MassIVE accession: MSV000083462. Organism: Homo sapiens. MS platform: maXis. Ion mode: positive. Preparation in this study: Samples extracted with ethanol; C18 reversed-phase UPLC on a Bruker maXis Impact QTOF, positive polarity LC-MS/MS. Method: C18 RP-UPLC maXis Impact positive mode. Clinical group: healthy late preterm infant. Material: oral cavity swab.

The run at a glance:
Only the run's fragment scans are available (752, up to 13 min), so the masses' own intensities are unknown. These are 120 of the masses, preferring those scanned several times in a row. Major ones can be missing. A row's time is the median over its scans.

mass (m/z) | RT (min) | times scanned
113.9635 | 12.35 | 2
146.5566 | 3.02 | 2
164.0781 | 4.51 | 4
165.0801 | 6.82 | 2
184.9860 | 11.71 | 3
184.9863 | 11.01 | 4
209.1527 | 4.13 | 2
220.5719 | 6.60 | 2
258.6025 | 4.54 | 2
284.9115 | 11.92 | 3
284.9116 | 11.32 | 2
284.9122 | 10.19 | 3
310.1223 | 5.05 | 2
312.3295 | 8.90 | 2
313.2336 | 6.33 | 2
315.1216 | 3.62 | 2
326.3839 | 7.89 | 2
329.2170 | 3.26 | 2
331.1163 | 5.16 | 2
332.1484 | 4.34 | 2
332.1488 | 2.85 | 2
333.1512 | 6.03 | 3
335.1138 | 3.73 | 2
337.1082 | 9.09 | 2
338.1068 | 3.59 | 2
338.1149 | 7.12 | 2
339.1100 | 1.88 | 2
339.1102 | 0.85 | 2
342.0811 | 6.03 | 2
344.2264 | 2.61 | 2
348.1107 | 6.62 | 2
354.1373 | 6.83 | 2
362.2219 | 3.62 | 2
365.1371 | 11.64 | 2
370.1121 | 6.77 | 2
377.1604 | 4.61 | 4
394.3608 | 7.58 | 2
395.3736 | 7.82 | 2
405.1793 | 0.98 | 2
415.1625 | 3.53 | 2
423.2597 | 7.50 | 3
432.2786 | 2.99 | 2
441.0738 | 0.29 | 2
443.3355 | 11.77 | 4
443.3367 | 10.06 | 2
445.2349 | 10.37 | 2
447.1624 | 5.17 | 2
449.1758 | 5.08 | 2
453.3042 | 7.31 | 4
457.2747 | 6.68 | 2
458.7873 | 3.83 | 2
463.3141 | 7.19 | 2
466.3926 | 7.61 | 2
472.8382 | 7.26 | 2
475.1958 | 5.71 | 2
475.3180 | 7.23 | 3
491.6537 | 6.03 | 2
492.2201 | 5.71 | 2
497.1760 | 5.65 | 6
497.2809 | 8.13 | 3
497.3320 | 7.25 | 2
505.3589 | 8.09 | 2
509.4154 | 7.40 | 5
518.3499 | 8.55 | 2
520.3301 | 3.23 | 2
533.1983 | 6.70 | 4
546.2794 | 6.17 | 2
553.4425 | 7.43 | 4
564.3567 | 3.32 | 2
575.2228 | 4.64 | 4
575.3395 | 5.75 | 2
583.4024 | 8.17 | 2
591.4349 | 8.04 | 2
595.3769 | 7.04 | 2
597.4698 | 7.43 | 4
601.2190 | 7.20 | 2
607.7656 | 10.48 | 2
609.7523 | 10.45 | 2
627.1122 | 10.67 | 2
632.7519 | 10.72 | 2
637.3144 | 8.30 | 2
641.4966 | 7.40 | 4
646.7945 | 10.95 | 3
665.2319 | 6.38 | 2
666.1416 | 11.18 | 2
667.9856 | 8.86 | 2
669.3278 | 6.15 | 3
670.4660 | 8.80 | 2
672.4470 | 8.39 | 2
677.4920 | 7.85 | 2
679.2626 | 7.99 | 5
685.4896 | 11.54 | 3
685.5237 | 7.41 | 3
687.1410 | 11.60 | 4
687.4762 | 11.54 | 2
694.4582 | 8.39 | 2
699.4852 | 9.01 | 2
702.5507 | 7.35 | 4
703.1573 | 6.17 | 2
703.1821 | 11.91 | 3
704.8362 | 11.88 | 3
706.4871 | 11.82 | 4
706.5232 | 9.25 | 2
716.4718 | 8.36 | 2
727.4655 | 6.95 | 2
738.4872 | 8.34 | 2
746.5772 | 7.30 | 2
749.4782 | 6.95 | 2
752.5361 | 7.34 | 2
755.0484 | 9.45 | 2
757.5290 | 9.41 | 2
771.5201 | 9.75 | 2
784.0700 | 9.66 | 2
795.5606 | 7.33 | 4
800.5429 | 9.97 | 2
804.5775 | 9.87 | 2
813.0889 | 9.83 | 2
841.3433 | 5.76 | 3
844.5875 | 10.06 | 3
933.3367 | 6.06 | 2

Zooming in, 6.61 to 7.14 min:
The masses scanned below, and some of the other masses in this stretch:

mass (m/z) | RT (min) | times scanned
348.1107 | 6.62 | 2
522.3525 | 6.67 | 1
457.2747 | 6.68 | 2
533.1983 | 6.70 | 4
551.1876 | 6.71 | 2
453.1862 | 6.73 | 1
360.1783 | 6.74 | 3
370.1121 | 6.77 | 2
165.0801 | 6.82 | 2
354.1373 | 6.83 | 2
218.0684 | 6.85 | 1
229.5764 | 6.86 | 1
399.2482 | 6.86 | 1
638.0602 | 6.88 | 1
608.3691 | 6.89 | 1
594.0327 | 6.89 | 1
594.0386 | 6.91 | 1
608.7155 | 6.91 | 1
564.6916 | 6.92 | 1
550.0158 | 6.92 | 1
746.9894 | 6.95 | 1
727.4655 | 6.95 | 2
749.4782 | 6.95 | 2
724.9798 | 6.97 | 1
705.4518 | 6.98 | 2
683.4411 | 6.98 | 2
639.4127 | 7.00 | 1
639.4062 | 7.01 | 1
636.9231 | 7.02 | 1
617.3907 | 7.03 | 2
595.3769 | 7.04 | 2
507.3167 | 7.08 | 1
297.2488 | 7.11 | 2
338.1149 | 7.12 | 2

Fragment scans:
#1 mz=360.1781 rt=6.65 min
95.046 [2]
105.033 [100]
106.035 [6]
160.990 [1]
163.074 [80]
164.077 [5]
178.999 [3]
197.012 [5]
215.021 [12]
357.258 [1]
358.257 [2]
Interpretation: [M+NH4]+ of C20H22O5; best candidate, uncertain: Di(propylene glycol) dibenzoate, CC(COCC(C)OC(=O)c1ccccc1)OC(=O)c1ccccc1. (p = 0.62). Class: Benzene and substituted derivatives.
Annotated peaks:
- 105.033 C7H5O+
- 163.074 C10H11O2+ (loss of C10H15NO3)
Ranked candidates for C20H22O5 [M+NH4]+:
- Di(propylene glycol) dibenzoate, CC(COCC(C)OC(=O)c1ccccc1)OC(=O)c1ccccc1, p=0.62
- 2-(2-benzoyloxypropoxy)propyl benzoate, CC(COC(=O)c1ccccc1)OCC(C)OC(=O)c1ccccc1, p=0.14
- 2-(1-benzoyloxypropan-2-yloxy)propyl benzoate, CC(COC(=O)c1ccccc1)OC(C)COC(=O)c1ccccc1, p=0.06
- 3-(3-benzoyloxypropoxy)propyl benzoate, O=C(OCCCOCCCOC(=O)c1ccccc1)c1ccccc1, p=0.04
- not listed, p=0.14

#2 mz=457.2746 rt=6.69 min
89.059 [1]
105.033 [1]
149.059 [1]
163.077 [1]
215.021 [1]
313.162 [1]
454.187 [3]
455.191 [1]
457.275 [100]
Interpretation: Likely formula C22H42O8 ([M+Na]+, ion C22H42NaO8+).

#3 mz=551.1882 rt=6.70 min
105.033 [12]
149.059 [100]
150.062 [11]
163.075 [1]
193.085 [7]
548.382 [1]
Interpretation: Ion formula C30H31O10+; adduct and structure open. (p = 0.95). Class: Benzene and substituted derivatives. This scan alone may not settle the call.
Annotated peaks:
- 105.033 C7H5O+
- 149.059 C9H9O2+
- 193.085 C11H13O3+

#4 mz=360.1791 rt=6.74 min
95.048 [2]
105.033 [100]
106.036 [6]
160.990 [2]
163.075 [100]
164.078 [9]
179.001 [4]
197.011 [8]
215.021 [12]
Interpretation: [M+NH4]+ of C20H22O5; best candidate, uncertain: Di(propylene glycol) dibenzoate, CC(COCC(C)OC(=O)c1ccccc1)OC(=O)c1ccccc1. (p = 0.62). Class: Benzene and substituted derivatives.
Annotated peaks:
- 105.033 C7H5O+
- 163.075 C10H11O2+ (loss of C10H15NO3)
Ranked candidates for C20H22O5 [M+NH4]+:
- Di(propylene glycol) dibenzoate, CC(COCC(C)OC(=O)c1ccccc1)OC(=O)c1ccccc1, p=0.62
- 2-(2-benzoyloxypropoxy)propyl benzoate, CC(COC(=O)c1ccccc1)OCC(C)OC(=O)c1ccccc1, p=0.14
- 2-(1-benzoyloxypropan-2-yloxy)propyl benzoate, CC(COC(=O)c1ccccc1)OC(C)COC(=O)c1ccccc1, p=0.06
- 3-(3-benzoyloxypropoxy)propyl benzoate, O=C(OCCCOCCCOC(=O)c1ccccc1)c1ccccc1, p=0.04
- not listed, p=0.14

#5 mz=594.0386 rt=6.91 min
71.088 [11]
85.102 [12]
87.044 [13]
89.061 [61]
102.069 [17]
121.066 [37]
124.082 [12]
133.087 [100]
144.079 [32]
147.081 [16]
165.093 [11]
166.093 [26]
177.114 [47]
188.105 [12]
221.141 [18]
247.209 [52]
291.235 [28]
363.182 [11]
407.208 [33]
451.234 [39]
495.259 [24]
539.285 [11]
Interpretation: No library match. Formula: undetermined. Small ions: 89.061 C4H9O2+, 87.044 C4H7O2+, 85.102 C6H13+, 71.088 C5H11+.

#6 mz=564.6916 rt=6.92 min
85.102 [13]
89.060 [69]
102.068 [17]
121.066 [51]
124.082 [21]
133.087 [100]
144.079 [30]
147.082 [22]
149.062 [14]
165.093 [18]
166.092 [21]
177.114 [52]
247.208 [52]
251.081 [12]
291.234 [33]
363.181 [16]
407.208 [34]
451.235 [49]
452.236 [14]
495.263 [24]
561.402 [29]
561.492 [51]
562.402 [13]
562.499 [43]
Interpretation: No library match. Formula: undetermined. Small ions: 89.060 C4H9O2+, 85.102 C6H13+.

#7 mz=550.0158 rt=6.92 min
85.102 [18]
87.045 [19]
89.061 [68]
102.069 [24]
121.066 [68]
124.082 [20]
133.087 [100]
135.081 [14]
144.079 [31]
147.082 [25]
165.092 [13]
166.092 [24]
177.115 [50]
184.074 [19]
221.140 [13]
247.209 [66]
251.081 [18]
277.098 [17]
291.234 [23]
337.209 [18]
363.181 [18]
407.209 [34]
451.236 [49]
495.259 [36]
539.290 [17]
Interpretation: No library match. Formula: undetermined. Small ions: 89.061 C4H9O2+, 87.045 C4H7O2+, 85.102 C6H13+.

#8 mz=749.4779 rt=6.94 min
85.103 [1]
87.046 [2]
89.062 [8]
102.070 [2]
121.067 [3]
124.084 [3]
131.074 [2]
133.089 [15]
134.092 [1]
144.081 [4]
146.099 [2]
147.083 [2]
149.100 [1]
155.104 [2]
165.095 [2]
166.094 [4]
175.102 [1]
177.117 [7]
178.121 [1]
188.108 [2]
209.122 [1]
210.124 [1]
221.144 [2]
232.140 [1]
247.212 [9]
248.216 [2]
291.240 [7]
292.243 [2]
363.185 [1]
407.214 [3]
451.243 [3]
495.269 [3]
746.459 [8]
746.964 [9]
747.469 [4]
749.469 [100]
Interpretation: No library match. Formula: undetermined. Small ions: 87.046 C4H7O2+, 85.103 C6H13+.

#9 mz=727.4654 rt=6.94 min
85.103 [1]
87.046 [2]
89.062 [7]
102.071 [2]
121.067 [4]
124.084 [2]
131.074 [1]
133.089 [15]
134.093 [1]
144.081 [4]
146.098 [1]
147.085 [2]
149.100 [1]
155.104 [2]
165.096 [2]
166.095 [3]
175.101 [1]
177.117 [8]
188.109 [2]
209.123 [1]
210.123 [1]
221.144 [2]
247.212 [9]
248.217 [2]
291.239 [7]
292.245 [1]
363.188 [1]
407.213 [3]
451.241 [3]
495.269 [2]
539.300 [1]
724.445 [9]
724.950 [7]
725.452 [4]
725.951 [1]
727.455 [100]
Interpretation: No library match. Formula: undetermined. Small ions: 89.062 C4H9O2+, 87.046 C4H7O2+.

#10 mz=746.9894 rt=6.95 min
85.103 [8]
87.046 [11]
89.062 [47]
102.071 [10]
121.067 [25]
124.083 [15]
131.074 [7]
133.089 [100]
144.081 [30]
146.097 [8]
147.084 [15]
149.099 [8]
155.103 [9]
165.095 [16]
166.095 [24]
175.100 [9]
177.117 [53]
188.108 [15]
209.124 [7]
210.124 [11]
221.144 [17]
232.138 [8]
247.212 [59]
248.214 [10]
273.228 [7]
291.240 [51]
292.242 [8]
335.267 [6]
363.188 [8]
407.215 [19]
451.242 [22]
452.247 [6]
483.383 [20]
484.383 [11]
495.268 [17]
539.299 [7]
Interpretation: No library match. Formula: undetermined. Small ions: 89.062 C4H9O2+, 87.046 C4H7O2+, 85.103 C6H13+.

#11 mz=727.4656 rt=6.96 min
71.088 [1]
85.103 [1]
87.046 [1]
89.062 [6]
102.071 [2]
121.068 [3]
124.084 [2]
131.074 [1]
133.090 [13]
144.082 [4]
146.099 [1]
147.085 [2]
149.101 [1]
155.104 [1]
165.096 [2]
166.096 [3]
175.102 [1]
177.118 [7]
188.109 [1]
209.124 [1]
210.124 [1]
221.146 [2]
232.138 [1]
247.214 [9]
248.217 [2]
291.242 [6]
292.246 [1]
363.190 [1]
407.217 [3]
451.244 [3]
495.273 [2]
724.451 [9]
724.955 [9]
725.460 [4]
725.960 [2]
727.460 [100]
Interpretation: Tentative composition C37H68NaO12+. This ion alone may not settle the call.

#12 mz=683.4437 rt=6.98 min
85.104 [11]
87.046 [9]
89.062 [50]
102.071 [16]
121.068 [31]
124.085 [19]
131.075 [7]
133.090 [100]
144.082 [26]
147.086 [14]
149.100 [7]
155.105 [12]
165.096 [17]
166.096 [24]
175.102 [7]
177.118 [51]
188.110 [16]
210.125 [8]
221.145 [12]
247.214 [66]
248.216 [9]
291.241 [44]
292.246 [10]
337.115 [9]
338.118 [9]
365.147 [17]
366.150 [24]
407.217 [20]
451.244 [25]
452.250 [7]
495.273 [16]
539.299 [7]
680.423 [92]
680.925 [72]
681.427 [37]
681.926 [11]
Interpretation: Tentative composition C35H64NaO11+. This scan alone may not settle the call.

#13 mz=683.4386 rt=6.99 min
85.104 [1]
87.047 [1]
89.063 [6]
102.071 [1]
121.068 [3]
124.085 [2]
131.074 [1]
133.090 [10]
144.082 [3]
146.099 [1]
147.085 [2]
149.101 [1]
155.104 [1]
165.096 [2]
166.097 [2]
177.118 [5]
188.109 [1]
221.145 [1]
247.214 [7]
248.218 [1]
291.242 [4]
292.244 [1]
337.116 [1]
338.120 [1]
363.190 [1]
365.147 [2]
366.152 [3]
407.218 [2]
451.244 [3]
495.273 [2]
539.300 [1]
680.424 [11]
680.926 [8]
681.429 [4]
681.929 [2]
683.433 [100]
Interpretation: Tentative composition C35H64NaO11+. This scan alone may not settle the call.

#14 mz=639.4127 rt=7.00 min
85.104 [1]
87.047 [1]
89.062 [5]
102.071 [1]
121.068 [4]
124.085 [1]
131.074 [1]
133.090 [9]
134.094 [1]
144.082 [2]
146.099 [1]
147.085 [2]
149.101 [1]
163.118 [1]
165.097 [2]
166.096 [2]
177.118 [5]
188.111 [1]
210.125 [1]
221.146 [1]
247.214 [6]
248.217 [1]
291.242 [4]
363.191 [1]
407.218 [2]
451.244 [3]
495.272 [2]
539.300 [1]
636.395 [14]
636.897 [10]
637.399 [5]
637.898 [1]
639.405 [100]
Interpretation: Tentative composition C33H60NaO10+. This scan alone may not settle the call.

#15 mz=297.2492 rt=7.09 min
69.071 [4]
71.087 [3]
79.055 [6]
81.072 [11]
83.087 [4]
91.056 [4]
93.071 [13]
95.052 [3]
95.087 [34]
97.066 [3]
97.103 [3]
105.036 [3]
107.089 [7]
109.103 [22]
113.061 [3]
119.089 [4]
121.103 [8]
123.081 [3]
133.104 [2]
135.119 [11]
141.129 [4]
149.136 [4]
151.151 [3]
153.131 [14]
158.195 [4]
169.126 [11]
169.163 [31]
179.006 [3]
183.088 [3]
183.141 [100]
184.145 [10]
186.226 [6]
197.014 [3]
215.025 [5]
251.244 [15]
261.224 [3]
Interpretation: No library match. Formula: undetermined. Losses from the precursor: CH2O2 to 251.244. Small ions: 95.087 C7H11+, 93.071 C7H9+, 81.072 C6H9+, 79.055 C6H7+.

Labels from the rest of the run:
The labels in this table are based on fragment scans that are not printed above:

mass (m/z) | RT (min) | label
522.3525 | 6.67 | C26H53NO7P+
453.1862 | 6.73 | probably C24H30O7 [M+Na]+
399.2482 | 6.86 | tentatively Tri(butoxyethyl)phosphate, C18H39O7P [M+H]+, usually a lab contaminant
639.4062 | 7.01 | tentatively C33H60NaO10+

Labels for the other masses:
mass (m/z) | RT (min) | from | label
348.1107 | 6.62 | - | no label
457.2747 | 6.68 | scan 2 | probably C22H42O8 [M+Na]+
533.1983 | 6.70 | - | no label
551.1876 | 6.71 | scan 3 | probably C30H31O10+
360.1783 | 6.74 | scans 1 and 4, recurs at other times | tentatively Di(propylene glycol) dibenzoate, C20H22O5 [M+NH4]+, usually a lab contaminant (perhaps background, or a peak's tail)
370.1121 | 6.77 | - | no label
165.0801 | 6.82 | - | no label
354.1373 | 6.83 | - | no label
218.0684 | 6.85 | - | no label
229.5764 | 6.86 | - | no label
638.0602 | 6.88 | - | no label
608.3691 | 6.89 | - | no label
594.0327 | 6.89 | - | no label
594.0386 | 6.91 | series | likely a PEG-type polymer or detergent, one of a series with steps of C2H4O
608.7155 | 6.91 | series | likely a PEG-type polymer or detergent, one of a series with steps of C2H4O
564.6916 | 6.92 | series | likely a PEG-type polymer or detergent, one of a series with steps of C2H4O
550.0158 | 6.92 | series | likely a PEG-type polymer or detergent, one of a series with steps of C2H4O
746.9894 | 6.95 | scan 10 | no label
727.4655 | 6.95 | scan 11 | tentatively C37H68NaO12+, in a PEG-type series, so probably a contaminant
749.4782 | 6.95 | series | likely a PEG-type polymer or detergent, one of a series with steps of C2H4O
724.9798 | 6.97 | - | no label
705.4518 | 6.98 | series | likely a PEG-type polymer or detergent, one of a series with steps of C2H4O
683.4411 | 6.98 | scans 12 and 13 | tentatively C35H64NaO11+, in a PEG-type series, so probably a contaminant
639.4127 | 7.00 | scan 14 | tentatively C33H60NaO10+
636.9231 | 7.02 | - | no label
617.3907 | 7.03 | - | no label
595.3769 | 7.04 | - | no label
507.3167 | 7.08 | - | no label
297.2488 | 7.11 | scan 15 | no label
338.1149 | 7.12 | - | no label